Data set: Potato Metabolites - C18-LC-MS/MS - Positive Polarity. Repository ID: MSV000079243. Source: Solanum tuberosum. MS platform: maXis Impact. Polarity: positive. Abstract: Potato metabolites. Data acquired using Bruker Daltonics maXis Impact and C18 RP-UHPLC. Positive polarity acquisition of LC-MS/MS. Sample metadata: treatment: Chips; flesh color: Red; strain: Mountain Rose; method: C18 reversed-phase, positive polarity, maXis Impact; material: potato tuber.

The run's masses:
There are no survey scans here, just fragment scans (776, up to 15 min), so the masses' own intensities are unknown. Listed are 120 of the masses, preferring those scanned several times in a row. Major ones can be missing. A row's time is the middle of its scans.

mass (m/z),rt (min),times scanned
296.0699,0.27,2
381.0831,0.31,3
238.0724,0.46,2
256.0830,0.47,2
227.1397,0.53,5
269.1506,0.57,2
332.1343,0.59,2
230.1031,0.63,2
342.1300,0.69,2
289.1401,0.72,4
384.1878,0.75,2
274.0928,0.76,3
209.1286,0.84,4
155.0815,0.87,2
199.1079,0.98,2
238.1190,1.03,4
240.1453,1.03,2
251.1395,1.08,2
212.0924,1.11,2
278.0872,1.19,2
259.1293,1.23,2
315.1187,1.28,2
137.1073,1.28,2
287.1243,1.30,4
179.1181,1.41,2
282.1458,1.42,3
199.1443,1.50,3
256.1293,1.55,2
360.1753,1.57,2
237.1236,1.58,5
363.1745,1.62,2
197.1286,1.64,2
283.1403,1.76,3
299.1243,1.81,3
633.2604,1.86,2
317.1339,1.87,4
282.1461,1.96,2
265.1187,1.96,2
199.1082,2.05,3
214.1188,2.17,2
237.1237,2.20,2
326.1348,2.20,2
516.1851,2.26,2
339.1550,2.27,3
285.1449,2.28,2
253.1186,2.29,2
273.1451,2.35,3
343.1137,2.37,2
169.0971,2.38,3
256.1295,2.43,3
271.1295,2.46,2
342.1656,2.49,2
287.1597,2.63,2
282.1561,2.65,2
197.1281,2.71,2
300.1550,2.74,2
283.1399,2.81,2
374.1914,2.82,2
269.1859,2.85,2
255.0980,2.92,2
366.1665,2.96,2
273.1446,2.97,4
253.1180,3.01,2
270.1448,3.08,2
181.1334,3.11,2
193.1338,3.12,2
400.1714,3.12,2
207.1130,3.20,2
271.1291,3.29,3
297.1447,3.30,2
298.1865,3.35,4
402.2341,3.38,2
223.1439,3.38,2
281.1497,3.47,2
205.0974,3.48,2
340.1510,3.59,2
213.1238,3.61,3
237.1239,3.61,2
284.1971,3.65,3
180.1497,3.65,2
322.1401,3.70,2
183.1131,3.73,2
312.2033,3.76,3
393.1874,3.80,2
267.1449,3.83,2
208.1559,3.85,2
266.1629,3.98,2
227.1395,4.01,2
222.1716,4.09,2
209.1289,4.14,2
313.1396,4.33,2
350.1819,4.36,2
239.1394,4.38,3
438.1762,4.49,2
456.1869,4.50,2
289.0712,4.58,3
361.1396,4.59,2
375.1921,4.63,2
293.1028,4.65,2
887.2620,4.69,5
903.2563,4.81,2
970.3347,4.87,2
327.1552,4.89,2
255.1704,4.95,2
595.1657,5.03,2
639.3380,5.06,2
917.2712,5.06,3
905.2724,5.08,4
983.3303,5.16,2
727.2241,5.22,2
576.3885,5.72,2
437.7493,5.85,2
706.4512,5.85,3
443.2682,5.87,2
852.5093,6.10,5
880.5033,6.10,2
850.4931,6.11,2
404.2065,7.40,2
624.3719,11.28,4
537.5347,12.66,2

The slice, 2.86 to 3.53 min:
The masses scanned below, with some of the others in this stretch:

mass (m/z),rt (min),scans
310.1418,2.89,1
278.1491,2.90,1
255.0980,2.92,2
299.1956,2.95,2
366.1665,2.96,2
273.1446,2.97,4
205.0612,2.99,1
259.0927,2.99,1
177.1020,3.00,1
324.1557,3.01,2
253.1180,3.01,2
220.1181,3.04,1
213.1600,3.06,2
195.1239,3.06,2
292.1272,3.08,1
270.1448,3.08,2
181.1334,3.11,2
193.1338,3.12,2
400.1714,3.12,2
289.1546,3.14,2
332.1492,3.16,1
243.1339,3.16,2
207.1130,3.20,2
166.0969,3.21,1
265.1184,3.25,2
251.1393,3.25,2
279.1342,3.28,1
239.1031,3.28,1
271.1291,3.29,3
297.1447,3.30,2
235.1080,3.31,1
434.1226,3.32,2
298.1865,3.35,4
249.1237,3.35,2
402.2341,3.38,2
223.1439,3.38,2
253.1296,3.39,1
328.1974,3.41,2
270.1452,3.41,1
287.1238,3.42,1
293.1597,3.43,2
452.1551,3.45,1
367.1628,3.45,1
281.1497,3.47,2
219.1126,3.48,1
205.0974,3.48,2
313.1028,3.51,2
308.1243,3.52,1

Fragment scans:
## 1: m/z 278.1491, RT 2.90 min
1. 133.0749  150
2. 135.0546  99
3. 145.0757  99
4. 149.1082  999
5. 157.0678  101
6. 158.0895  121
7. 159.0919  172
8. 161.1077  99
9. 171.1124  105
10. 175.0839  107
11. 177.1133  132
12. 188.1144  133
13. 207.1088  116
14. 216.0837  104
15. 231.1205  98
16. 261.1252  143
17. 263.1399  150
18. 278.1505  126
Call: Ranked ion formulas (unconfirmed): C14H20N3O3+ 0.81. The first would be C14H19N3O3 as [M+H]+. Under C14H20N3O3+: fragment formulas: 261.1252 C14H17N2O3+, 171.1124 C8H15N2O2+, 161.1077 C10H13N2+, 159.0919 C10H11N2+, 149.1082 C9H13N2+, 145.0757 C9H9N2+, 135.0546 C7H7N2O+, 133.0749 C8H9N2+.

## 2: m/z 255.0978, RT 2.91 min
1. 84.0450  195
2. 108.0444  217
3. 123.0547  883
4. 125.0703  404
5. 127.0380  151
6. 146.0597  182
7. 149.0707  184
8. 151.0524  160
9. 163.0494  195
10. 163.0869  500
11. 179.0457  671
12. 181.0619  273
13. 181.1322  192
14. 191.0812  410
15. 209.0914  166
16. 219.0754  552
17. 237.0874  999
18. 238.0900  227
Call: Best ion formula, uncertain: C11H15N2O5+.
Assigned peaks: 237.0874 = C11H13N2O4+ (H2O lost); 219.0754 = C11H11N2O3+ (2 H2O lost); 209.0914 = C10H13N2O3+ (CH2O2 lost); 191.0812 = C10H11N2O2+ (CH2O2 + H2O lost); 181.0619 = C8H9N2O3+ (C3H6O2 lost); 179.0457 = C8H7N2O3+ (C3H8O2 lost); 163.0869 = C9H11N2O+ (C2H4O4 lost); 163.0494 = C8H7N2O2+ (C3H8O3 lost); 149.0707 = C8H9N2O+; 146.0597 = C9H8NO+; 127.0380 = C6H7O3+; 125.0703 = C6H9N2O+; 123.0547 = C6H7N2O+; 108.0444 = C6H6NO+; 84.0450 = C4H6NO+

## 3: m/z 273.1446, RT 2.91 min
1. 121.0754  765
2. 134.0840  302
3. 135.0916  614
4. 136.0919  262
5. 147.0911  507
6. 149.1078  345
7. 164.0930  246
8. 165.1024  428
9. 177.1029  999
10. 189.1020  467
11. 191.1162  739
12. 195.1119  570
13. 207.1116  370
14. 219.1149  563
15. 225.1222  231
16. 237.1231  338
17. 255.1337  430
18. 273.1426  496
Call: Likely formula C12H20N2O5 ([M+H]+, ion C12H21N2O5+). Class: Diazines.
Assigned peaks: 273.1426 = precursor; 255.1337 = C12H19N2O4+ (H2O lost); 237.1231 = C12H17N2O3+ (2 H2O lost); 225.1222 = C11H17N2O3+ (CH4O2 lost); 207.1116 = C11H15N2O2+; 195.1119 = C10H15N2O2+ (C2H6O3 lost); 189.1020 = C11H13N2O+; 177.1029 = C10H13N2O+; 165.1024 = C9H13N2O+; 164.0930 = C9H12N2O+•; 149.1078 = C9H13N2+; 134.0840 = C8H10N2+•; 121.0754 = C7H9N2+
Possible structures for C12H20N2O5 [M+H]+ (probability): 4-[5-(3,4-dihydroxybutyl)pyrazin-2-yl]butane-1,2,3-triol, OCC(O)CCc1cnc(CC(O)C(O)CO)cn1 18%; none of these 82%

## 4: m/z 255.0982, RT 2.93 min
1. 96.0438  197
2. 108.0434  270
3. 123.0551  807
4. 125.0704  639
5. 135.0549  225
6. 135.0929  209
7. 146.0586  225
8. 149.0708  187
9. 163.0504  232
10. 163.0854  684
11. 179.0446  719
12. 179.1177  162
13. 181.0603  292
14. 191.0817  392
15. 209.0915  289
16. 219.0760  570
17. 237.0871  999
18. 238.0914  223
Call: Best ion formula, uncertain: C11H15N2O5+.
Assigned peaks: 237.0871 = C11H13N2O4+ (H2O lost); 219.0760 = C11H11N2O3+ (2 H2O lost); 209.0915 = C10H13N2O3+ (CH2O2 lost); 191.0817 = C10H11N2O2+ (CH2O2 + H2O lost); 181.0603 = C8H9N2O3+ (C3H6O2 lost); 179.0446 = C8H7N2O3+ (C3H8O2 lost); 163.0854 = C9H11N2O+ (C2H4O4 lost); 163.0504 = C8H7N2O2+ (C3H8O3 lost); 149.0708 = C8H9N2O+; 135.0549 = C7H7N2O+; 125.0704 = C6H9N2O+; 123.0551 = C6H7N2O+; 108.0434 = C6H6NO+; 96.0438 = C5H6NO+

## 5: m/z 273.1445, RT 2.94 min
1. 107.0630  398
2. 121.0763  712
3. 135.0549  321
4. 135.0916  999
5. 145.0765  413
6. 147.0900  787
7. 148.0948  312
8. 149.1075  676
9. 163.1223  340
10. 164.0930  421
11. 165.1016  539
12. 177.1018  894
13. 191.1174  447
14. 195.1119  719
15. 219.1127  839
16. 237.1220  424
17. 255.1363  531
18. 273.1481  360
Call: Likely formula C12H20N2O5 ([M+H]+, ion C12H21N2O5+). Class: Diazines.
Assigned peaks: 237.1220 = C12H17N2O3+ (2 H2O lost); 219.1127 = C12H15N2O2+ (3 H2O lost); 195.1119 = C10H15N2O2+ (C2H6O3 lost); 191.1174 = C11H15N2O+; 177.1018 = C10H13N2O+; 165.1016 = C9H13N2O+; 164.0930 = C9H12N2O+•; 163.1223 = C10H15N2+; 149.1075 = C9H13N2+; 145.0765 = C9H9N2+; 135.0549 = C7H7N2O+; 121.0763 = C7H9N2+
Possible structures for C12H20N2O5 [M+H]+ (probability): 4-[5-(3,4-dihydroxybutyl)pyrazin-2-yl]butane-1,2,3-triol, OCC(O)CCc1cnc(CC(O)C(O)CO)cn1 18%; none of these 82%

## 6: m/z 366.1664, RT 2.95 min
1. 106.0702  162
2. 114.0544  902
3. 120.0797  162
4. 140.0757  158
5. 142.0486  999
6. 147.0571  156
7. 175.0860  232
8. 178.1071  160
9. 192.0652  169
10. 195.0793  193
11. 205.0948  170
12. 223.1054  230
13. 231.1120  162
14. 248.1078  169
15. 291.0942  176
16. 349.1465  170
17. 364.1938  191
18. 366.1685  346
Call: Fragments with one fitting formula: 114.0544 C5H8NO2+.

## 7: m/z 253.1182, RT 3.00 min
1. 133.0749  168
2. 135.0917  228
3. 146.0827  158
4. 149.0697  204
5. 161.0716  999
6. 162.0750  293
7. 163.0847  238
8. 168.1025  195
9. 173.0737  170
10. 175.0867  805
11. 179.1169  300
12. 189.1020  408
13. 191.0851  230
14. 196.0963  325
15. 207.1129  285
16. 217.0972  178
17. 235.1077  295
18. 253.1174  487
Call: Likely formula C12H16N2O4 ([M+H]+, ion C12H17N2O4+).
Assigned peaks: 253.1174 = precursor; 235.1077 = C12H15N2O3+ (H2O lost); 217.0972 = C12H13N2O2+ (2 H2O lost); 207.1129 = C11H15N2O2+ (CH2O2 lost); 196.0963 = C10H14NO3+ (C2H3NO lost); 189.1020 = C11H13N2O+ (CH2O2 + H2O lost); 179.1169 = C10H15N2O+ (C2H2O3 lost); 175.0867 = C10H11N2O+ (C2H6O3 lost); 168.1025 = C9H14NO2+ (C3H3NO2 lost); 161.0716 = C9H9N2O+ (C3H8O3 lost); 149.0697 = C8H9N2O+; 146.0827 = C9H10N2+•; 133.0749 = C8H9N2+
Possible structures for C12H16N2O4 [M+H]+ (probability): 3-ethyl-2,5-pyrazinedipropanoic acid, CCc1nc(CCC(=O)O)cnc1CCC(=O)O 40%; OCC1Cc2nc3c(nc2CO1)C(CO)OCC3 8%; Cc1nc(CCC(=O)O)c(C)nc1CCC(=O)O 3%; none of these 49%

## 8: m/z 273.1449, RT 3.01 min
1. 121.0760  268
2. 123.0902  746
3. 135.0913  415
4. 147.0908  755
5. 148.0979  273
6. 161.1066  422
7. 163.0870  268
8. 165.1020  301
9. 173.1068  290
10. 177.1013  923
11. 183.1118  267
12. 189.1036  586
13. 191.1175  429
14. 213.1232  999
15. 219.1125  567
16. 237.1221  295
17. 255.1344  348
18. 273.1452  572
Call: Likely formula C12H20N2O5 ([M+H]+, ion C12H21N2O5+). Class: Diazines.
Assigned peaks: 273.1452 = precursor; 255.1344 = C12H19N2O4+ (H2O lost); 237.1221 = C12H17N2O3+ (2 H2O lost); 219.1125 = C12H15N2O2+ (3 H2O lost); 213.1232 = C10H17N2O3+ (C2H4O2 lost); 191.1175 = C11H15N2O+; 189.1036 = C11H13N2O+; 183.1118 = C9H15N2O2+ (C3H6O3 lost); 177.1013 = C10H13N2O+; 173.1068 = C11H13N2+; 165.1020 = C9H13N2O+; 163.0870 = C9H11N2O+; 161.1066 = C10H13N2+; 148.0979 = C6H14NO3+; 121.0760 = C7H9N2+

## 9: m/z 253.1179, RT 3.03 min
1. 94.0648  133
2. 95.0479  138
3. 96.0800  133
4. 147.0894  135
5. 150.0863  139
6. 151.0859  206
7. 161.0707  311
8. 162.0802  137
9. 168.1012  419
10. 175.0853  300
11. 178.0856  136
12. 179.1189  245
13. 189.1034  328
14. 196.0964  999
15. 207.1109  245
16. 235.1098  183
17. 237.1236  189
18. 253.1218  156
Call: The ion is C12H17N2O4+.
Assigned peaks: 196.0964 = C10H14NO3+ (C2H3NO lost); 189.1034 = C11H13N2O+ (CH2O2 + H2O lost); 179.1189 = C10H15N2O+ (C2H2O3 lost); 178.0856 = C10H12NO2+ (C2H5NO2 lost); 175.0853 = C10H11N2O+ (C2H6O3 lost); 168.1012 = C9H14NO2+ (C3H3NO2 lost); 161.0707 = C9H9N2O+ (C3H8O3 lost); 151.0859 = C8H11N2O+; 96.0800 = C6H10N+; 95.0479 = C6H7O+; 94.0648 = C6H8N+

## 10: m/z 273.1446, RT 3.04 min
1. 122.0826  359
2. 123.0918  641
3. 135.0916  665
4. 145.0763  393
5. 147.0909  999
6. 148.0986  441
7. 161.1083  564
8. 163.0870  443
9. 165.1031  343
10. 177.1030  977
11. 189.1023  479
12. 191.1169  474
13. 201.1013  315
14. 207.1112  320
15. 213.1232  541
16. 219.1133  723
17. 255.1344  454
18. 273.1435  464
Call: Likely formula C12H20N2O5 ([M+H]+, ion C12H21N2O5+). Class: Diazines.
Assigned peaks: 273.1435 = precursor; 255.1344 = C12H19N2O4+ (H2O lost); 219.1133 = C12H15N2O2+ (3 H2O lost); 213.1232 = C10H17N2O3+ (C2H4O2 lost); 207.1112 = C11H15N2O2+; 201.1013 = C12H13N2O+; 191.1169 = C11H15N2O+; 189.1023 = C11H13N2O+; 177.1030 = C10H13N2O+; 165.1031 = C9H13N2O+; 163.0870 = C9H11N2O+; 161.1083 = C10H13N2+; 148.0986 = C9H12N2+•; 145.0763 = C9H9N2+; 123.0918 = C7H11N2+; 122.0826 = C7H10N2+•
Possible structures for C12H20N2O5 [M+H]+ (probability): 4-[5-(3,4-dihydroxybutyl)pyrazin-2-yl]butane-1,2,3-triol, OCC(O)CCc1cnc(CC(O)C(O)CO)cn1 18%; none of these 82%

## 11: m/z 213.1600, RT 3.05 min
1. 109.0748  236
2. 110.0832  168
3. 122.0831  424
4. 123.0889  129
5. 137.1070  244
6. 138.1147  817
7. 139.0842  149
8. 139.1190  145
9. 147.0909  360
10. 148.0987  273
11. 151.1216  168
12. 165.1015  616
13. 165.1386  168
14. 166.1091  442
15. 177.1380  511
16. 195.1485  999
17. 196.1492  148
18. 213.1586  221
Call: The ion is C11H21N2O2+. Class: Azoles.
Assigned peaks: 213.1586 = precursor; 195.1485 = C11H19N2O+ (H2O lost); 177.1380 = C11H17N2+ (2 H2O lost); 166.1091 = C9H14N2O+•; 165.1386 = C10H17N2+ (CH4O2 lost); 165.1015 = C9H13N2O+; 151.1216 = C9H15N2+ (C2H6O2 lost); 148.0987 = C9H12N2+•; 137.1070 = C8H13N2+ (C3H8O2 lost); 122.0831 = C7H10N2+•; 109.0748 = C6H9N2+

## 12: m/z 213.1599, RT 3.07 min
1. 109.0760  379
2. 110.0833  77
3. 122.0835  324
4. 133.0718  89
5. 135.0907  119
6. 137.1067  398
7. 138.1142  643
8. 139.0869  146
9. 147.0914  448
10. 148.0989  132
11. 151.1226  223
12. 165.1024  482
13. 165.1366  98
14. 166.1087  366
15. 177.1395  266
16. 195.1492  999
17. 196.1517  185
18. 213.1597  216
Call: The ion is C11H21N2O2+.
Assigned peaks: 213.1597 = precursor; 195.1492 = C11H19N2O+ (H2O lost); 177.1395 = C11H17N2+ (2 H2O lost); 166.1087 = C9H14N2O+•; 165.1024 = C9H13N2O+; 151.1226 = C9H15N2+ (C2H6O2 lost); 148.0989 = C9H12N2+•; 139.0869 = C7H11N2O+ (C4H10O lost); 137.1067 = C8H13N2+ (C3H8O2 lost); 122.0835 = C7H10N2+•; 109.0760 = C6H9N2+

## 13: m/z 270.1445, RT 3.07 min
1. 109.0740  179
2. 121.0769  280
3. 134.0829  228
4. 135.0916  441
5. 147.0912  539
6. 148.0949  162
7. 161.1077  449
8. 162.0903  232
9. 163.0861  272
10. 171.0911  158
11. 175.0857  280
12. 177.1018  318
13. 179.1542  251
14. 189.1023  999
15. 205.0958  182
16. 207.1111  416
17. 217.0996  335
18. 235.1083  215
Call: Comes out with scan 7, and the two masses fit one molecule, C12H16N2O4, as [M+H]+ there and [M+NH4]+ here. The ion is then C12H20N3O4+.
Assigned peaks: 235.1083 = C12H15N2O3+ (H2O + NH3 lost); 207.1111 = C11H15N2O2+ (CH5NO2 lost); 205.0958 = C11H13N2O2+; 189.1023 = C11H13N2O+; 179.1542 = C11H19N2+ (CHNO4 lost); 177.1018 = C10H13N2O+ (C2H7NO3 lost); 175.0857 = C10H11N2O+; 171.0911 = C11H11N2+; 163.0861 = C9H11N2O+; 162.0903 = C10H12NO+; 161.1077 = C10H13N2+; 134.0829 = C8H10N2+•; 121.0769 = C7H9N2+

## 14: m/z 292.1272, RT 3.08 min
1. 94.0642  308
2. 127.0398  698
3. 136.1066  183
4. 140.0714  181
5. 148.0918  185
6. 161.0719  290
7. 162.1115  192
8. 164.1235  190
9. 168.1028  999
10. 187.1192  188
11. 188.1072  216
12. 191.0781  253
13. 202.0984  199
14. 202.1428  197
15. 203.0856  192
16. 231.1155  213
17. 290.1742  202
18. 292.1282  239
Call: Best ion formula, uncertain: C12H19N3NaO4+. This ion alone may not settle the call.

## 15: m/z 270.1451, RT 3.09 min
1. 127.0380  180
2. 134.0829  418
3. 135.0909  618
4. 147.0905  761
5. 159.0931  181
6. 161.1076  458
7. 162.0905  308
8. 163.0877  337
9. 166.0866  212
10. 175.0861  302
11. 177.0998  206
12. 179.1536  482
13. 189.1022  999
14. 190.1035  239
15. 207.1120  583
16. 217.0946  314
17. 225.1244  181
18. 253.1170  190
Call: Elutes with scan 7, and together they fit one molecule, C12H16N2O4, as [M+H]+ there and [M+NH4]+ here. That would make the ion C12H20N3O4+.
Assigned peaks: 253.1170 = C12H17N2O4+ (NH3 lost); 225.1244 = C11H17N2O3+ (CH3NO lost); 207.1120 = C11H15N2O2+ (CH5NO2 lost); 189.1022 = C11H13N2O+; 179.1536 = C11H19N2+ (CHNO4 lost); 175.0861 = C10H11N2O+; 166.0866 = C9H12NO2+; 163.0877 = C9H11N2O+; 162.0905 = C10H12NO+; 161.1076 = C10H13N2+; 134.0829 = C8H10N2+•; 127.0380 = C6H7O3+

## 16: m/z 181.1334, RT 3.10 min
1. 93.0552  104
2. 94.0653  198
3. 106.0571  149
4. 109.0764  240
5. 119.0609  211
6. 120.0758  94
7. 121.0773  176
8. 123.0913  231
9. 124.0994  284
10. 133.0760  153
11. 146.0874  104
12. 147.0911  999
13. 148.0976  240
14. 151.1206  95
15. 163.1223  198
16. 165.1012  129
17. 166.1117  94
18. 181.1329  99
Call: Likely formula C10H16N2O ([M+H]+, ion C10H17N2O+).
Assigned peaks: 181.1329 = precursor; 165.1012 = C9H13N2O+ (CH4 lost); 163.1223 = C10H15N2+ (H2O lost); 133.0760 = C8H9N2+; 123.0913 = C7H11N2+ (C3H6O lost); 119.0609 = C7H7N2+; 109.0764 = C6H9N2+ (C4H8O lost); 94.0653 = C6H8N+ (C4H9NO lost)

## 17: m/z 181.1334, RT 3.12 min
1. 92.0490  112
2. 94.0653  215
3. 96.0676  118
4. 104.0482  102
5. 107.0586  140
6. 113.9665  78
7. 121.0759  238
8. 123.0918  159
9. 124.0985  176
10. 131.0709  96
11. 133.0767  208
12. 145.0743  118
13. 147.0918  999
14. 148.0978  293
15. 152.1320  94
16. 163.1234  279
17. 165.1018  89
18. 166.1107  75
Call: Likely formula C10H16N2O ([M+H]+, ion C10H17N2O+).
Assigned peaks: 165.1018 = C9H13N2O+ (CH4 lost); 163.1234 = C10H15N2+ (H2O lost); 133.0767 = C8H9N2+; 123.0918 = C7H11N2+ (C3H6O lost); 121.0759 = C7H9N2+ (C3H8O lost); 104.0482 = C7H6N+; 94.0653 = C6H8N+ (C4H9NO lost); 92.0490 = C6H6N+ (C4H11NO lost)

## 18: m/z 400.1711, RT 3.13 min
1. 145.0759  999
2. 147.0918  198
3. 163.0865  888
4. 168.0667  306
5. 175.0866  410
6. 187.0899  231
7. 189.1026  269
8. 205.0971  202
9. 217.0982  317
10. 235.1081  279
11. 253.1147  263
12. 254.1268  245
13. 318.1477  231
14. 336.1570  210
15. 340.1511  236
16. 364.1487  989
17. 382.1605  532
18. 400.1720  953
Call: Losses from the precursor: H2O to 382.1605, 2 H2O to 364.1487, C2H4O2 to 340.1511, CH2O2 + H2O to 336.1570. Ranked ion formulas (unconfirmed): C17H26N3O8+ 0.61; C21H26N3O3S+ 0.10. The first would be C17H25N3O8 as [M+H]+. Under C17H26N3O8+: assigned ions: 382.1605 C17H24N3O7+, 364.1487 C17H22N3O6+, 340.1511 C15H22N3O6+, 336.1570 C16H22N3O5+, 235.1081 C12H15N2O3+, 217.0982 C12H13N2O2+, 205.0971 C11H13N2O2+, 189.1026 C11H13N2O+, 175.0866 C10H11N2O+, 168.0667 C8H10NO3+, 163.0865 C9H11N2O+, 145.0759 C9H9N2+.

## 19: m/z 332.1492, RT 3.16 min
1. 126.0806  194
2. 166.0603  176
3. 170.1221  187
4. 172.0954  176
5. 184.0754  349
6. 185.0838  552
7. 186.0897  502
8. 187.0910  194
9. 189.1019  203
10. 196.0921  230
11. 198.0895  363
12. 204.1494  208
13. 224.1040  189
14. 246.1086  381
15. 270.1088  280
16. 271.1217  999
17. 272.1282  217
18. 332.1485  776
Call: Losses from the precursor: C2H4O2 to 272.1282, C6H10O4 to 186.0897.

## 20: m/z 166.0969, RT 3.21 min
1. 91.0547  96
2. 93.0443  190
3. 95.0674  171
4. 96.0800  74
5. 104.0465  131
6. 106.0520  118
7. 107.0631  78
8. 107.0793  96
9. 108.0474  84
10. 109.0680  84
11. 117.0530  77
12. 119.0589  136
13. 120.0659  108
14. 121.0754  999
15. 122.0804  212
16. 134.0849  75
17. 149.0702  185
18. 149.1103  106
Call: Likely formula C8H11N3O ([M+H]+, ion C8H12N3O+).
Assigned peaks: 149.0702 = C8H9N2O+ (NH3 lost); 121.0754 = C7H9N2+ (CH3NO lost); 106.0520 = C6H6N2+•; 96.0800 = C6H10N+ (C2H2N2O lost); 93.0443 = C5H5N2+ (C3H7NO lost); 91.0547 = C7H7+ (CH5N3O lost)

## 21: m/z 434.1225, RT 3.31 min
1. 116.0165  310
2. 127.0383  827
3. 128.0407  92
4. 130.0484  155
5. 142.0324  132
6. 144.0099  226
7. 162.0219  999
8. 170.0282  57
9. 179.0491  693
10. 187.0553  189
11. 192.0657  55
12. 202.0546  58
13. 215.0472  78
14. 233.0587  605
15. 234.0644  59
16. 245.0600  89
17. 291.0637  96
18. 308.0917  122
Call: Likely formula C16H23N3O9S ([M+H]+, ion C16H24N3O9S+). Class: Carboxylic acids and derivatives.
Assigned peaks: 308.0917 = C10H18N3O6S+; 291.0637 = C10H15N2O6S+; 215.0472 = C8H11N2O3S+; 192.0657 = C10H10NO3+; 162.0219 = C5H8NO3S+; 142.0324 = C6H8NOS+; 127.0383 = C6H7O3+; 116.0165 = C4H6NOS+

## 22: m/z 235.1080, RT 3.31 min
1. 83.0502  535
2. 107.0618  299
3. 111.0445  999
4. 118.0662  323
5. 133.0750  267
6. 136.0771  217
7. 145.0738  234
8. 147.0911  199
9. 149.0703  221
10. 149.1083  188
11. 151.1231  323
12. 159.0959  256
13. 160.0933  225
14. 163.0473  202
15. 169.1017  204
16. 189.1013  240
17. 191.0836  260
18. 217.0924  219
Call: The ion is C12H15N2O3+.
Assigned peaks: 189.1013 = C11H13N2O+ (CH2O2 lost); 151.1231 = C9H15N2+ (C3O3 lost); 149.1083 = C9H13N2+ (C3H2O3 lost); 149.0703 = C8H9N2O+ (C4H6O2 lost); 133.0750 = C8H9N2+; 118.0662 = C8H8N+; 111.0445 = C6H7O2+; 83.0502 = C5H7O+

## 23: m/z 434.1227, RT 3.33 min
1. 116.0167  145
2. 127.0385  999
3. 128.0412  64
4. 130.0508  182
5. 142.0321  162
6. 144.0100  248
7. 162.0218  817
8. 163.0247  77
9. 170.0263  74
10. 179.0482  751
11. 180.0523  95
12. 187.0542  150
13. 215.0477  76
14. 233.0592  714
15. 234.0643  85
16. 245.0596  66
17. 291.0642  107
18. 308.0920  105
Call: Likely formula C16H23N3O9S ([M+H]+, ion C16H24N3O9S+). Class: Carboxylic acids and derivatives.
Assigned peaks: 308.0920 = C10H18N3O6S+; 291.0642 = C10H15N2O6S+; 170.0263 = C7H8NO2S+; 162.0218 = C5H8NO3S+; 142.0321 = C6H8NOS+; 130.0508 = C5H8NO3+; 127.0385 = C6H7O3+; 116.0167 = C4H6NOS+

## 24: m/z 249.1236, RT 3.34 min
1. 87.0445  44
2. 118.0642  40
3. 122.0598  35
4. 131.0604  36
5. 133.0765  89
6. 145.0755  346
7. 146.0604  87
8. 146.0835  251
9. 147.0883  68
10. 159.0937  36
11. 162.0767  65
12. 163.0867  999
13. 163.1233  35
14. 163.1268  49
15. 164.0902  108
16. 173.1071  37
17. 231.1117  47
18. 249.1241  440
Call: Likely formula C13H16N2O3 ([M+H]+, ion C13H17N2O3+).
Assigned peaks: 249.1241 = precursor; 231.1117 = C13H15N2O2+ (H2O lost); 163.0867 = C9H11N2O+ (C4H6O2 lost); 146.0835 = C9H10N2+•; 146.0604 = C9H8NO+; 145.0755 = C9H9N2+; 133.0765 = C8H9N2+; 87.0445 = C4H7O2+

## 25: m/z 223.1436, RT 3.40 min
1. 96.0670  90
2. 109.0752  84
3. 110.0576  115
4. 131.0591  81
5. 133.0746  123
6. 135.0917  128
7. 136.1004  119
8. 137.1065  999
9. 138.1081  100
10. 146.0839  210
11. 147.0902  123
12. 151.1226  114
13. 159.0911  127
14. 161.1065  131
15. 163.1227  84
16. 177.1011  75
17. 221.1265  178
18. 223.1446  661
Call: The ion is C12H19N2O2+.
Assigned peaks: 223.1446 = precursor; 177.1011 = C10H13N2O+ (C2H6O lost); 163.1227 = C10H15N2+ (C2H4O2 lost); 161.1065 = C10H13N2+ (C2H6O2 lost); 159.0911 = C10H11N2+; 151.1226 = C9H15N2+ (C3H4O2 lost); 146.0839 = C9H10N2+•; 137.1065 = C8H13N2+ (C4H6O2 lost); 136.1004 = C8H12N2+•; 109.0752 = C6H9N2+

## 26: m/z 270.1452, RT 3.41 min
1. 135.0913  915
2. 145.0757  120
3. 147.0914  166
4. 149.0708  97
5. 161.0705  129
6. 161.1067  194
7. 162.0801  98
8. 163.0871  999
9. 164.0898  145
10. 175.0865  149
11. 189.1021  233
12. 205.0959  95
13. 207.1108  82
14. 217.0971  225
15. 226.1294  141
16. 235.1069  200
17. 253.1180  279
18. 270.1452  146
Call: Likely formula C12H19N3O4 ([M+H]+, ion C12H20N3O4+).
Assigned peaks: 270.1452 = precursor; 253.1180 = C12H17N2O4+ (NH3 lost); 235.1069 = C12H15N2O3+ (H2O + NH3 lost); 226.1294 = C11H18N2O3+•; 217.0971 = C12H13N2O2+ (2 H2O + NH3 lost); 205.0959 = C11H13N2O2+; 189.1021 = C11H13N2O+; 175.0865 = C10H11N2O+; 163.0871 = C9H11N2O+; 161.1067 = C10H13N2+; 161.0705 = C9H9N2O+; 149.0708 = C8H9N2O+; 145.0757 = C9H9N2+

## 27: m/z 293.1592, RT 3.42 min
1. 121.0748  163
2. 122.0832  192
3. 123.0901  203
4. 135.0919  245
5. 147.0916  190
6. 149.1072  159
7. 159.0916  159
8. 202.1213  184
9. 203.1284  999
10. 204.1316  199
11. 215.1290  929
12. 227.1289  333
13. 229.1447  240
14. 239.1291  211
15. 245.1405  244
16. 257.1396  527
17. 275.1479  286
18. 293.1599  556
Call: Likely formula C14H20N4O3 ([M+H]+, ion C14H21N4O3+).
Assigned peaks: 293.1599 = precursor; 257.1396 = C14H17N4O+ (2 H2O lost); 245.1405 = C13H17N4O+ (CH4O2 lost); 239.1291 = C14H15N4+ (3 H2O lost); 229.1447 = C13H17N4+ (CH2O2 + H2O lost); 227.1289 = C13H15N4+; 215.1290 = C12H15N4+ (C2H6O3 lost); 203.1284 = C11H15N4+ (C3H6O3 lost); 159.0916 = C10H11N2+; 149.1072 = C9H13N2+; 122.0832 = C7H10N2+•; 121.0748 = C7H9N2+

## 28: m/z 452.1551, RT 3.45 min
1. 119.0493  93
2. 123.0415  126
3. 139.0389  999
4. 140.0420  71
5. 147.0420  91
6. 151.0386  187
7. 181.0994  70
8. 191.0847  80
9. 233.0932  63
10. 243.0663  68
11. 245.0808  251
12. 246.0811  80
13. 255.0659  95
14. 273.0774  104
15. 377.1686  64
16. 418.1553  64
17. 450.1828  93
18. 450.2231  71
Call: The ion is C21H26NO10+.
Assigned peaks: 273.0774 = C15H13O5+; 255.0659 = C15H11O4+; 246.0811 = C6H16NO9+; 245.0808 = C14H13O4+; 243.0663 = C14H11O4+; 191.0847 = C15H11+; 151.0386 = C8H7O3+; 139.0389 = C7H7O3+; 119.0493 = C8H7O+

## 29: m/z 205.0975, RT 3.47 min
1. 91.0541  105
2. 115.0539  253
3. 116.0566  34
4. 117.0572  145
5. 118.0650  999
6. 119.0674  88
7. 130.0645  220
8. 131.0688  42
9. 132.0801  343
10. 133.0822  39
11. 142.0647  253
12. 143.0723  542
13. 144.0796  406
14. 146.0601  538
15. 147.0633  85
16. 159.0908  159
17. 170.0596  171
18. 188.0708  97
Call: Neutral formula C11H12N2O2 ([M+H]+); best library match Tryptophan, SMILES NC(Cc1c[nH]c2ccccc12)C(=O)O. (Organoheterocyclic compounds > Indoles and derivatives).
Assigned peaks: 188.0708 = C11H10NO2+ (NH3 lost); 170.0596 = C11H8NO+ (H2O + NH3 lost); 159.0908 = C10H11N2+ tryptophan immonium; 146.0601 = C9H8NO+ (C2H5NO lost); 144.0796 = C10H10N+ (CH3NO2 lost); 143.0723 = C10H9N+•; 142.0647 = C10H8N+ (CH5NO2 lost); 132.0801 = C9H10N+ (C2H3NO2 lost); 130.0645 = C9H8N+ indolylmethyl (quinolinium); 118.0650 = C8H8N+ (C3H5NO2 lost); 117.0572 = C8H7N+•; 115.0539 = C9H7+ (C2H6N2O2 lost); 91.0541 = C7H7+

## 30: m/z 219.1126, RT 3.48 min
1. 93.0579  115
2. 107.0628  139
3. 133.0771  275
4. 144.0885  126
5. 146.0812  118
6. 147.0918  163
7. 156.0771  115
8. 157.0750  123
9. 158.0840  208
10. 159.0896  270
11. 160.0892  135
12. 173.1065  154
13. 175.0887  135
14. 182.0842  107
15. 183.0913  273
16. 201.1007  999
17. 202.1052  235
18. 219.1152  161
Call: Best ion formula, uncertain: C12H15N2O2+.
Assigned peaks: 219.1152 = precursor; 201.1007 = C12H13N2O+ (H2O lost); 183.0913 = C12H11N2+ (2 H2O lost); 182.0842 = C12H10N2+•; 173.1065 = C11H13N2+ (CH2O2 lost); 160.0892 = C11H12O+•; 158.0840 = C10H10N2+•; 157.0750 = C10H9N2+ (C2H6O2 lost); 133.0771 = C8H9N2+ (C4H6O2 lost); 93.0579 = C6H7N+•

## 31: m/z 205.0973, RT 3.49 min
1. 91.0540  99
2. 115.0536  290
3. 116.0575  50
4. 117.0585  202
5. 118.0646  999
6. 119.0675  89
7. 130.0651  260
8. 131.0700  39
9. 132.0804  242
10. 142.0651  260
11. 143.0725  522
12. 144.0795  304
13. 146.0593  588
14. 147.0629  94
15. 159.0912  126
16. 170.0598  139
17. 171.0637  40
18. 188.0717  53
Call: Level 2: Tryptophan | C11H12N2O2 | [M+H]+ | NC(Cc1c[nH]c2ccccc12)C(=O)O. Class: Indoles and derivatives.
Assigned peaks: 188.0717 = C11H10NO2+ (NH3 lost); 170.0598 = C11H8NO+ (H2O + NH3 lost); 159.0912 = C10H11N2+ tryptophan immonium; 146.0593 = C9H8NO+ (C2H5NO lost); 144.0795 = C10H10N+ (CH3NO2 lost); 143.0725 = C10H9N+•; 142.0651 = C10H8N+ (CH5NO2 lost); 132.0804 = C9H10N+ (C2H3NO2 lost); 130.0651 = C9H8N+ indolylmethyl (quinolinium); 118.0646 = C8H8N+ (C3H5NO2 lost); 117.0585 = C8H7N+•; 115.0536 = C9H7+ (C2H6N2O2 lost); 91.0540 = C7H7+

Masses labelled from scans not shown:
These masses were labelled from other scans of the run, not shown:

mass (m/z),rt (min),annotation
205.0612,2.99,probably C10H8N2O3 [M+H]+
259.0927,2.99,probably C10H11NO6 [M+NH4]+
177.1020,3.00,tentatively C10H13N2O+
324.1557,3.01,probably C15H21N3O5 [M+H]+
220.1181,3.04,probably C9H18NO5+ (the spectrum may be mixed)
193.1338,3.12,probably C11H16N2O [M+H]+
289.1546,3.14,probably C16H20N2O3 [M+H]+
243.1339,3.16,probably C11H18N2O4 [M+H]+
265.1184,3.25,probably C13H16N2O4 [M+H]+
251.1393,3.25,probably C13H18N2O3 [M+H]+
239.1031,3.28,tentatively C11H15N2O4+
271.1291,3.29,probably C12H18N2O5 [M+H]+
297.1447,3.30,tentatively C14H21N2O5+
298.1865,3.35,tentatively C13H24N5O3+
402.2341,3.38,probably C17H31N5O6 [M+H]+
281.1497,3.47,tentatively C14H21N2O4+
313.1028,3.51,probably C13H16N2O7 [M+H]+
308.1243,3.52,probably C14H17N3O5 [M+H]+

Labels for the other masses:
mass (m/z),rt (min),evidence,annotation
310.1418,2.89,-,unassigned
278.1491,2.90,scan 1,unassigned
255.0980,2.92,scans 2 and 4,tentatively C11H15N2O5+
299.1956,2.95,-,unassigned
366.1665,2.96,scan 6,unassigned
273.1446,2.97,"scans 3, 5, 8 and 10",probably C12H20N2O5 [M+H]+
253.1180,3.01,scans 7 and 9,probably C12H16N2O4 [M+H]+
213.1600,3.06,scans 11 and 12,C11H21N2O2+
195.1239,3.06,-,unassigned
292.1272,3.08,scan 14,tentatively C12H19N3NaO4+
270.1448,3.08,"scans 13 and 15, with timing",probably [M+NH4]+ of the molecule that gives 253.1180 (C12H16N2O4)
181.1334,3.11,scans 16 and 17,probably C10H16N2O [M+H]+
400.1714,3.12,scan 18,unassigned
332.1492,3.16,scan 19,unassigned
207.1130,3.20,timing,probably [M+H-2H2O]+ of the molecule that gives 243.1339 (C11H18N2O4)
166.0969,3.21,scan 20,probably C8H11N3O [M+H]+
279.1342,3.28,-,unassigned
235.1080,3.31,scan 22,C12H15N2O3+
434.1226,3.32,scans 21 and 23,probably C16H23N3O9S [M+H]+
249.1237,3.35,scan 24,probably C13H16N2O3 [M+H]+
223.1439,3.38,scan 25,C12H19N2O2+
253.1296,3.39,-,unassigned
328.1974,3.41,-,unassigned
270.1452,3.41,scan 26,probably C12H19N3O4 [M+H]+
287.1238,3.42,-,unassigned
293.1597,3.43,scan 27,probably C14H20N4O3 [M+H]+
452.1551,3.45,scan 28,C21H26NO10+
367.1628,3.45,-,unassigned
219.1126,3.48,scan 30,tentatively C12H15N2O2+
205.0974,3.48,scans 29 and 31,"putatively Tryptophan, C11H12N2O2 [M+H]+"

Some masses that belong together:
- At 3.01 min, 2 masses probably come from one molecule, C12H16N2O4: 253.1180 [M+H]+ and 270.1448 [M+NH4]+.
- At 3.16 min, 2 masses probably come from one molecule, C11H18N2O4: 243.1339 [M+H]+ and 207.1130 [M+H-2H2O]+.